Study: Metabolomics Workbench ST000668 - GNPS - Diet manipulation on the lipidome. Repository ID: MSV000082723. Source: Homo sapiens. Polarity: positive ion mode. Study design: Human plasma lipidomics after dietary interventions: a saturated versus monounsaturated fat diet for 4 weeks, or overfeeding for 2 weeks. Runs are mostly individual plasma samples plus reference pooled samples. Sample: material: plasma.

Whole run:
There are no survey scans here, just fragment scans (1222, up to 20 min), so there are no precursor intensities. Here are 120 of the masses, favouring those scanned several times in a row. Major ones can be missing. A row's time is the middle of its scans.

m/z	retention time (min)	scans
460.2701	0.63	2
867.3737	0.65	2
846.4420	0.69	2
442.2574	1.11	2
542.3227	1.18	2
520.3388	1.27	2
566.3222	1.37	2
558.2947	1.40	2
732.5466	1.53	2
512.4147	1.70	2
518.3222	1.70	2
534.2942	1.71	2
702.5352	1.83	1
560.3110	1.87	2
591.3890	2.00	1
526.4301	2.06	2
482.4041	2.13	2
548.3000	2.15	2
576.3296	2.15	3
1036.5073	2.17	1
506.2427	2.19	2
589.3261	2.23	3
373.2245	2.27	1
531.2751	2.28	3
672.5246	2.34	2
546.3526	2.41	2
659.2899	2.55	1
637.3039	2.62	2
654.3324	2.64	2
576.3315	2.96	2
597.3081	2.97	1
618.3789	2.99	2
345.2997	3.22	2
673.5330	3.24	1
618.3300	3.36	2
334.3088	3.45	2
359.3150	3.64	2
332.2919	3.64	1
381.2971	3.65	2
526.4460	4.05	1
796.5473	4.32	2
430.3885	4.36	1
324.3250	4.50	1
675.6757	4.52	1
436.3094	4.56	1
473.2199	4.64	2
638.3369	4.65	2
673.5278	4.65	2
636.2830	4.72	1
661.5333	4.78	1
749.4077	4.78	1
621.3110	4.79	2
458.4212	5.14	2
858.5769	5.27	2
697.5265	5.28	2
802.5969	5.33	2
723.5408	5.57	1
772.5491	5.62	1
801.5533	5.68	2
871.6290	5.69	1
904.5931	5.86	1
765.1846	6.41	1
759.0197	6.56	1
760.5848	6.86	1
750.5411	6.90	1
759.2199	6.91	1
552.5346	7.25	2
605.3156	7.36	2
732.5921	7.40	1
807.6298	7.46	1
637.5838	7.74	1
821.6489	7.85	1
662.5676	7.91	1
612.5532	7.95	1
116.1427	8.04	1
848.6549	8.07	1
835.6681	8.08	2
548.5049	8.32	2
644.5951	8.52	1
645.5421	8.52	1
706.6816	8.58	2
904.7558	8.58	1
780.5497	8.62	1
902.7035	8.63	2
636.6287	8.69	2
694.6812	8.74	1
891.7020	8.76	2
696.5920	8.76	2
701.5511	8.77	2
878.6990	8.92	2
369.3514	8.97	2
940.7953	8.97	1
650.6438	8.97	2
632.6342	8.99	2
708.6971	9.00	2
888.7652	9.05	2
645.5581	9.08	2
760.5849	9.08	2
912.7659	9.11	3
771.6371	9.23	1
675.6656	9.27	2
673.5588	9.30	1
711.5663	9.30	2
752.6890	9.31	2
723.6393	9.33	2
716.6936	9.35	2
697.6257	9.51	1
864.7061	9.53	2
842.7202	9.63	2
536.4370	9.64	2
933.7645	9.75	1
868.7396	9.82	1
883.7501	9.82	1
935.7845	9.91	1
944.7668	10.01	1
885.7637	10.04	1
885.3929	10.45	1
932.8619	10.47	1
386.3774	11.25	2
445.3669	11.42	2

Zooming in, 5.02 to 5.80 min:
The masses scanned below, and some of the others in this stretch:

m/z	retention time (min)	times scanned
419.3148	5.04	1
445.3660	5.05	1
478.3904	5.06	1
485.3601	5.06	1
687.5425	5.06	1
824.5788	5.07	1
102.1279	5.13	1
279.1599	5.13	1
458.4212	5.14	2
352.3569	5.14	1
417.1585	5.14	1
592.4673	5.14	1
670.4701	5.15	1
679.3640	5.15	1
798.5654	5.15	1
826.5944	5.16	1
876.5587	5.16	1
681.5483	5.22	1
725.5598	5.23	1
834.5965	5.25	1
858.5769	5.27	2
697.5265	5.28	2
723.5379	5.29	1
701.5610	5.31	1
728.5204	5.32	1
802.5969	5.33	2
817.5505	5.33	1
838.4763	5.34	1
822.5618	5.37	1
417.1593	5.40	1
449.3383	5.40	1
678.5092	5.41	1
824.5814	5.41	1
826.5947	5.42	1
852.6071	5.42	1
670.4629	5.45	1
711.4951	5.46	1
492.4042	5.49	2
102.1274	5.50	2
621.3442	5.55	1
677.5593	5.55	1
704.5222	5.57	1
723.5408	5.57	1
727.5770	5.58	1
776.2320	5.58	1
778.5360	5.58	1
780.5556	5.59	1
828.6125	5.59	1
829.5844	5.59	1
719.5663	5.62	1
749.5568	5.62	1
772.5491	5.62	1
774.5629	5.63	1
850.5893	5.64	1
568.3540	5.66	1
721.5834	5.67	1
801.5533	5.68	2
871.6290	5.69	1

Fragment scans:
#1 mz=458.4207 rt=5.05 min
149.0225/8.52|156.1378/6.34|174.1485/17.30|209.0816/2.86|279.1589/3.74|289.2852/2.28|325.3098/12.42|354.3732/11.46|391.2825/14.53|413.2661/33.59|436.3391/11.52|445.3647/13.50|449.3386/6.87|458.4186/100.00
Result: Ion formula C27H56NO4+; adduct and structure open. This scan alone may not settle the call.

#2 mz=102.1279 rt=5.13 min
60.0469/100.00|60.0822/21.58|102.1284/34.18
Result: Best ion formula, uncertain: C6H16N+. Much of the strong signal is not assigned to this ion.

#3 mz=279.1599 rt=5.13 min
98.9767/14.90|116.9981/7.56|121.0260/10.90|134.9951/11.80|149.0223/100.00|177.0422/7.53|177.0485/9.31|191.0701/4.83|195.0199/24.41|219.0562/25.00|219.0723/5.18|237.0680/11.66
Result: Ion formula C16H23O4+; adduct and structure open.

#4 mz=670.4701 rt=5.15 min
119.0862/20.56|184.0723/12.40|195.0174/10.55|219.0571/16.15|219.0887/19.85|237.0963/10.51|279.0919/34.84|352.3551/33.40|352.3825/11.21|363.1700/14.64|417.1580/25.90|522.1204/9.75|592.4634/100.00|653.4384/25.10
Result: Low-mass fragments fit 119.0862 C9H11+.

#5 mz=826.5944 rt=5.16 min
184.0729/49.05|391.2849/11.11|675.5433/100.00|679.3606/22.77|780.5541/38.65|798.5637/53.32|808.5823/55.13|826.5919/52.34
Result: Precursor loses H2O to 808.5823, C2H4 to 798.5637, C2H6O to 780.5541.

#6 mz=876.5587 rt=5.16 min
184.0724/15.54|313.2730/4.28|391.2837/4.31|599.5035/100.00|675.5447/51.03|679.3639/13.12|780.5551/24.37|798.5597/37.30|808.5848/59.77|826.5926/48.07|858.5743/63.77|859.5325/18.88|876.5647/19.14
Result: Best ion formula, uncertain: C45H83NO13P+.

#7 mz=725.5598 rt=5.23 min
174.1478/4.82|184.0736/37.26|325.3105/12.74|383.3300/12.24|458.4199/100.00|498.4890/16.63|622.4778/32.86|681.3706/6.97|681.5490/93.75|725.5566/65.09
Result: Candidate ion formulas, none certain: C41H78N2O6P+, score 0.52. Top candidate: [M+H]+ of C41H77N2O6P. Assuming C41H78N2O6P+: fragments: 498.4890 C31H64NO3+, 383.3300 C27H43O+, 325.3105 C21H41O2+, 184.0736 C5H15NO4P+.

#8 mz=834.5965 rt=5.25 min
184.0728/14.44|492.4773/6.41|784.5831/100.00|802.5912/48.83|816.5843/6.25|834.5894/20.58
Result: Best ion formula, uncertain: C44H84NO13+. This scan alone may not settle the call.

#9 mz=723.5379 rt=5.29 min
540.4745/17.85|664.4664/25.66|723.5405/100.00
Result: Tentatively the lipid SM 34:2;O2 (C39H77N2O6P, [M+Na]+). Confidence 0.55.
Peak assignments: 723.5405: C39H77N2NaO6P+ (precursor); 664.4664: C36H68NNaO6P+ (C3H9N lost)

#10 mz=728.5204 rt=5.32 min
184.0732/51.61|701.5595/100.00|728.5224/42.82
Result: Best ion formula, uncertain: C40H75NO8P+. Much of the strong signal is not assigned to this ion.

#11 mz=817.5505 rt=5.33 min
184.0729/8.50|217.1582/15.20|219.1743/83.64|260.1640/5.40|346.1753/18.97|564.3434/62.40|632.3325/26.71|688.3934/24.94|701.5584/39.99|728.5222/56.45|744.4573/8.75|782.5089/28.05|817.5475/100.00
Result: Ion C48H73N4O7+, likely [M+NH4]+ of C48H69N3O7; structure open. Confidence 0.72.
Peak assignments: 817.5475: C48H73N4O7+ (precursor); 782.5089: C48H68N3O6+ (H2O + NH3 lost); 744.4573: C44H62N3O7+ (C4H11N lost); 701.5584: C46H73N2O3+; 688.3934: C40H54N3O7+; 632.3325: C36H46N3O7+; 564.3434: C33H46N3O5+; 346.1753: C18H24N3O4+; 260.1640: C16H22NO2+; 219.1743: C15H23O+; 217.1582: C15H21O+
Ranked candidates for C48H69N3O7 [M+NH4]+: CC(C)(C)c1cc(Cn2c(=O)n(Cc3cc(C(C)(C)C)c(O)c(C(C)(C)C)c3)c(=O)n(C(O)c3cc(C(C)(C)C)c(O)c(C(C)(C)C)c3)c2=O)cc(C(C)(C)C)c1O (in silico), p=0.12; CC(C)(C)c1cc(Cn2c(=O)n(Cc3cc(C(C)(C)C)c(O)c(C(C)(C)C)c3)c(=O)n(Cc3cc(C(C)(C)C)c(O)c(C(C)(C)CO)c3)c2=O)cc(C(C)(C)C)c1O (in silico), p=0.04; something else, p=0.84

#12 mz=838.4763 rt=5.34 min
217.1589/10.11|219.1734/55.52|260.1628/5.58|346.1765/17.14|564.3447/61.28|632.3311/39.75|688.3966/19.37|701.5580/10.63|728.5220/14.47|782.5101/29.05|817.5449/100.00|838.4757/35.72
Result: Best ion formula, uncertain: C48H69KN3O7+. This ion alone may not settle the call. Confidence 0.69.
Peak assignments: 838.4757: C48H69KN3O7+ (precursor); 782.5101: C48H68N3O6+ (HKO lost); 219.1734: C15H23O+; 217.1589: C15H21O+

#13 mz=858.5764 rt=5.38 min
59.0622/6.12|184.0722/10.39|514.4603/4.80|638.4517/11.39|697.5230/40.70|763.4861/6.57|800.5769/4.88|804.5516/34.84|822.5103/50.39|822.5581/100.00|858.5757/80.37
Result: Best ion formula, uncertain: C50H76N5O7+. This ion alone may not settle the call.

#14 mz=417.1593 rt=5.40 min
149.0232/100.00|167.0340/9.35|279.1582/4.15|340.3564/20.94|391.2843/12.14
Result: Candidate ion formulas, none certain: C20H25N4O4S+, score 0.23.

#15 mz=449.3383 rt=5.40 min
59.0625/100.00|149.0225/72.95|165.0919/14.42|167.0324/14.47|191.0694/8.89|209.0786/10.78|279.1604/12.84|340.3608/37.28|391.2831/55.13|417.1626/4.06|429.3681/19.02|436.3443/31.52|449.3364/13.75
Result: Best ion formula, uncertain: C24H50O5P+. Possibly formed in the source. Much of the strong signal is not assigned to this ion.

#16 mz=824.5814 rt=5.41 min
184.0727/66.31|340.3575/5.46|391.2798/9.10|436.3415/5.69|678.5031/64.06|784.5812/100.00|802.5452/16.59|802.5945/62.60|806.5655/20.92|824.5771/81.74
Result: Tentatively the lipid PC 36:2;O (C44H84NO9P, [M+Na]+). This ion alone may not settle the call. Confidence 0.60.
Peak assignments: 824.5771: C44H84NNaO9P+ (precursor); 806.5655: C44H82NNaO8P+ (H2O lost); 391.2798: C22H40NaO4+; 340.3575: C22H46NO+

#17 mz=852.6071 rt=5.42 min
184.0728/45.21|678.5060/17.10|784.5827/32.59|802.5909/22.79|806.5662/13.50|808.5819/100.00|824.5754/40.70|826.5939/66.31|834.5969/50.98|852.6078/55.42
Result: Precursor loses H2O to 834.5969, C2H4 to 824.5754, C2H6O to 806.5662.

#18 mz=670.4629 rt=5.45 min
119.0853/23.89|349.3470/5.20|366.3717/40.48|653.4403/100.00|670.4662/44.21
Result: Best ion formula, uncertain: C40H64NO7+. Confidence 0.87.
Peak assignments: 670.4662: C40H64NO7+ (precursor); 653.4403: C40H61O7+ (NH3 lost); 366.3717: C24H48NO+; 349.3470: C24H45O+; 119.0853: C9H11+

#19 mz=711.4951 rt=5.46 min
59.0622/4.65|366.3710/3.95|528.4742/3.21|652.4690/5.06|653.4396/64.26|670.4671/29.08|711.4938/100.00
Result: Best ion formula, uncertain: C42H67N2O7+. This ion alone may not settle the call. Confidence 0.84.
Peak assignments: 711.4938: C42H67N2O7+ (precursor); 670.4671: C40H64NO7+ (C2H3N lost); 653.4396: C40H61O7+ (C2H6N2 lost); 366.3710: C24H48NO+

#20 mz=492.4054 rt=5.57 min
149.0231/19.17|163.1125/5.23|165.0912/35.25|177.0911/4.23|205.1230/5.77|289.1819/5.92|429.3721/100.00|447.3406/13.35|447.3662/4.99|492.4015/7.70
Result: Ion C30H54NO4+, likely [M+NH4]+ of C30H50O4; structure open. Confidence 0.81.
Peak assignments: 492.4015: C30H54NO4+ (precursor); 429.3721: C29H49O2+ (CH5NO2 lost); 205.1230: C13H17O2+; 177.0911: C11H13O2+; 165.0912: C10H13O2+; 163.1125: C11H15O+; 149.0231: C8H5O3+

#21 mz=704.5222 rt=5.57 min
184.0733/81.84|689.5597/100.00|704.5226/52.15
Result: Ion formula C38H75NO8P+; adduct and structure open.

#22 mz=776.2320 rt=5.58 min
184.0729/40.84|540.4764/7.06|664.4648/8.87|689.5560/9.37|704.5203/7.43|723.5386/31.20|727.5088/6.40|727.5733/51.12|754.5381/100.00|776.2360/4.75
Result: Likely siloxane background ion. This scan alone may not settle the call. Confidence 0.93.

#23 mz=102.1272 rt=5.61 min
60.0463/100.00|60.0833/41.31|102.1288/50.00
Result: Best ion formula, uncertain: C6H16N+. Much of the strong signal is not assigned to this ion.

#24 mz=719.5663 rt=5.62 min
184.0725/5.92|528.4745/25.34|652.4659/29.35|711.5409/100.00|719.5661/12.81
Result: Best ion formula, uncertain: C39H80N2O7P+. This scan alone may not settle the call. Much of the strong signal is not assigned to this ion.

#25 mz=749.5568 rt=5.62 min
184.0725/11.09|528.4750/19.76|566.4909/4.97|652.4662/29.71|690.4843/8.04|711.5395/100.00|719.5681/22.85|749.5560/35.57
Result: Ion C41H79N2NaO6P+, likely [M+Na]+ of C41H79N2O6P; structure open. This scan alone may not settle the call. Confidence 0.89.
Peak assignments: 749.5560: C41H79N2NaO6P+ (precursor); 690.4843: C38H70NNaO6P+ (C3H9N lost)

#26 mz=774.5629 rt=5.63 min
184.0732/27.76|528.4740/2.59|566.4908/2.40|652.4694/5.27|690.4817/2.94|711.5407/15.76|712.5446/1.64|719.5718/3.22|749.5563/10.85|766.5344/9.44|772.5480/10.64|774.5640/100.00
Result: Probably PC 34:2;O, C42H80NO9P, as [M+H]+. This scan alone may not settle the call. Confidence 0.74.
Peak assignments: 774.5640: C42H81NO9P+ (precursor); 566.4908: C31H69NO5P+; 184.0732: C5H15NO4P+

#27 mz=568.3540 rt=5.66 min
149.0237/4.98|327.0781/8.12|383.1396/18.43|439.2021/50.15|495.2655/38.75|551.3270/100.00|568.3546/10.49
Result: Ion C34H51NO4P+, likely [M+NH4]+ of C34H47O4P; structure open. Confidence 0.90.
Peak assignments: 568.3546: C34H51NO4P+ (precursor); 551.3270: C34H48O4P+ (NH3 lost); 495.2655: C30H40O4P+ (C4H11N lost); 439.2021: C26H32O4P+; 383.1396: C22H24O4P+; 327.0781: C18H16O4P+
Ranked candidates for C34H47O4P [M+NH4]+: bis(2,4-ditert-butylphenyl) phenyl phosphate, CC(C)(C)c1ccc(OP(=O)(Oc2ccccc2)Oc2ccc(C(C)(C)C)cc2C(C)(C)C)c(C(C)(C)C)c1, p=0.22; CC(C)(C)c1ccc(OP(=O)(Oc2ccc(C(C)(C)C)cc2)Oc2ccc(C(C)(C)C)cc2C(C)(C)C)cc1 (in silico), p=0.12; something else, p=0.66

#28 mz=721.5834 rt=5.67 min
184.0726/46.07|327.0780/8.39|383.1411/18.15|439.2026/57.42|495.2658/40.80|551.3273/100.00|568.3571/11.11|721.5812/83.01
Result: Best ion formula, uncertain: C39H82N2O7P+. This scan alone may not settle the call. Much of the strong signal is not assigned to this ion.

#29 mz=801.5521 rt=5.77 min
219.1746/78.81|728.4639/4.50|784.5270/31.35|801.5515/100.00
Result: [M+NH4]+ of C48H69N3O6; best candidate, uncertain: Irganox 3114, CC(C)(C)c1cc(Cn2c(=O)n(Cc3cc(C(C)(C)C)c(O)c(C(C)(C)C)c3)c(=O)n(Cc3cc(C(C)(C)C)c(O)c(C(C)(C)C)c3)c2=O)cc(C(C)(C)C)c1O. Confidence 0.66. Class: Benzene and substituted derivatives.
Peak assignments: 801.5515: C48H73N4O6+ (precursor); 784.5270: C48H70N3O6+ (NH3 lost); 728.4639: C44H62N3O6+ (C4H11N lost); 219.1746: C15H23O+
Ranked candidates for C48H69N3O6 [M+NH4]+: Irganox 3114, CC(C)(C)c1cc(Cn2c(=O)n(Cc3cc(C(C)(C)C)c(O)c(C(C)(C)C)c3)c(=O)n(Cc3cc(C(C)(C)C)c(O)c(C(C)(C)C)c3)c2=O)cc(C(C)(C)C)c1O, p=0.66; something else, p=0.34

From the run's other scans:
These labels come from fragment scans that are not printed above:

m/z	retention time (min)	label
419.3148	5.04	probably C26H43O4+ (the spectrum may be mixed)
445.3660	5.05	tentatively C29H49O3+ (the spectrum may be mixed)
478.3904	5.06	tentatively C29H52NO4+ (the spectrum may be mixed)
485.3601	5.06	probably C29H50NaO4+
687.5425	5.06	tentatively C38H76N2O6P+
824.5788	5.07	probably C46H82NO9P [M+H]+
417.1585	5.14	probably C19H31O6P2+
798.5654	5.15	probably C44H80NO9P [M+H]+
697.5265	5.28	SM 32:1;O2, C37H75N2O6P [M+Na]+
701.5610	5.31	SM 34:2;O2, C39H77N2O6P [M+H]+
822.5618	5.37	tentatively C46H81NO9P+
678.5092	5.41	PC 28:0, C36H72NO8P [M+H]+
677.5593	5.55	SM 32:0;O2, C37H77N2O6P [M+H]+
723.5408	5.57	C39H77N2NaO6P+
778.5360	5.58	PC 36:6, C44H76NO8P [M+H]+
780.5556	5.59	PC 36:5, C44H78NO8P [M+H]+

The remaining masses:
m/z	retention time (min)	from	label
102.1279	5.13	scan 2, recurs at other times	tentatively C6H16N+ (the spectrum may be mixed) (perhaps background, or a peak's tail)
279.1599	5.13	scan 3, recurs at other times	probably C16H23O4+ (perhaps background, or a peak's tail)
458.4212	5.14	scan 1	probably C27H56NO4+
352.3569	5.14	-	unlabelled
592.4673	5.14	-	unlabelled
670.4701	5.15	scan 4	unlabelled
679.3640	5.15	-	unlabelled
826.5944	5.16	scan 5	unlabelled
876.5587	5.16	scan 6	tentatively C45H83NO13P+
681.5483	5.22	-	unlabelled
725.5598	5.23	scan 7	unlabelled
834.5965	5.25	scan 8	tentatively C44H84NO13+
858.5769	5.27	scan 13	tentatively C50H76N5O7+
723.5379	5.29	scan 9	tentatively SM 34:2;O2, C39H77N2O6P [M+Na]+
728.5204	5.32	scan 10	tentatively C40H75NO8P+ (the spectrum may be mixed)
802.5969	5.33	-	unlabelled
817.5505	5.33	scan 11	probably C48H69N3O7 [M+NH4]+
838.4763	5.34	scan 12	tentatively C48H69KN3O7+
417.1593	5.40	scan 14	unlabelled
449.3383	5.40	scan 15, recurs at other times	tentatively C24H50O5P+ (the spectrum may be mixed) (perhaps background, or a peak's tail)
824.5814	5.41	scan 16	tentatively PC 36:2;O, C44H84NO9P [M+Na]+
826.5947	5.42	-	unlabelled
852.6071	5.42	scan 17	unlabelled
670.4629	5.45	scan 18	tentatively C40H64NO7+
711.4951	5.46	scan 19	tentatively C42H67N2O7+
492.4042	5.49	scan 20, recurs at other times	probably C30H50O4 [M+NH4]+ (perhaps background, or a peak's tail)
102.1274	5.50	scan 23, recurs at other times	tentatively C6H16N+ (the spectrum may be mixed) (perhaps background, or a peak's tail)
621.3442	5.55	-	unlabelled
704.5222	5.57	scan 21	probably C38H75NO8P+
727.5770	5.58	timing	probably [M+H]+ of the molecule that gives 749.5568 (C41H79N2O6P)
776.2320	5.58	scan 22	probably a siloxane background ion
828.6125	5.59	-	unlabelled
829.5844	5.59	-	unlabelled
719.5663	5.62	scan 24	tentatively C39H80N2O7P+ (the spectrum may be mixed)
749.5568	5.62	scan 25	probably C41H79N2O6P [M+Na]+
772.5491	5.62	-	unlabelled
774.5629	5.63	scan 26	likely PC 34:2;O, C42H80NO9P [M+H]+
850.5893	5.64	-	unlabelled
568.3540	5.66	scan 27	probably C34H47O4P [M+NH4]+
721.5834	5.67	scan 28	tentatively C39H82N2O7P+ (the spectrum may be mixed)
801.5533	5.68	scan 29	tentatively Irganox 3114, C48H69N3O6 [M+NH4]+, usually a lab contaminant
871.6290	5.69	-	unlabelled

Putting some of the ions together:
- At 5.62 min, 2 masses probably come from one molecule, C41H79N2O6P: 749.5568 [M+Na]+ and 727.5770 [M+H]+.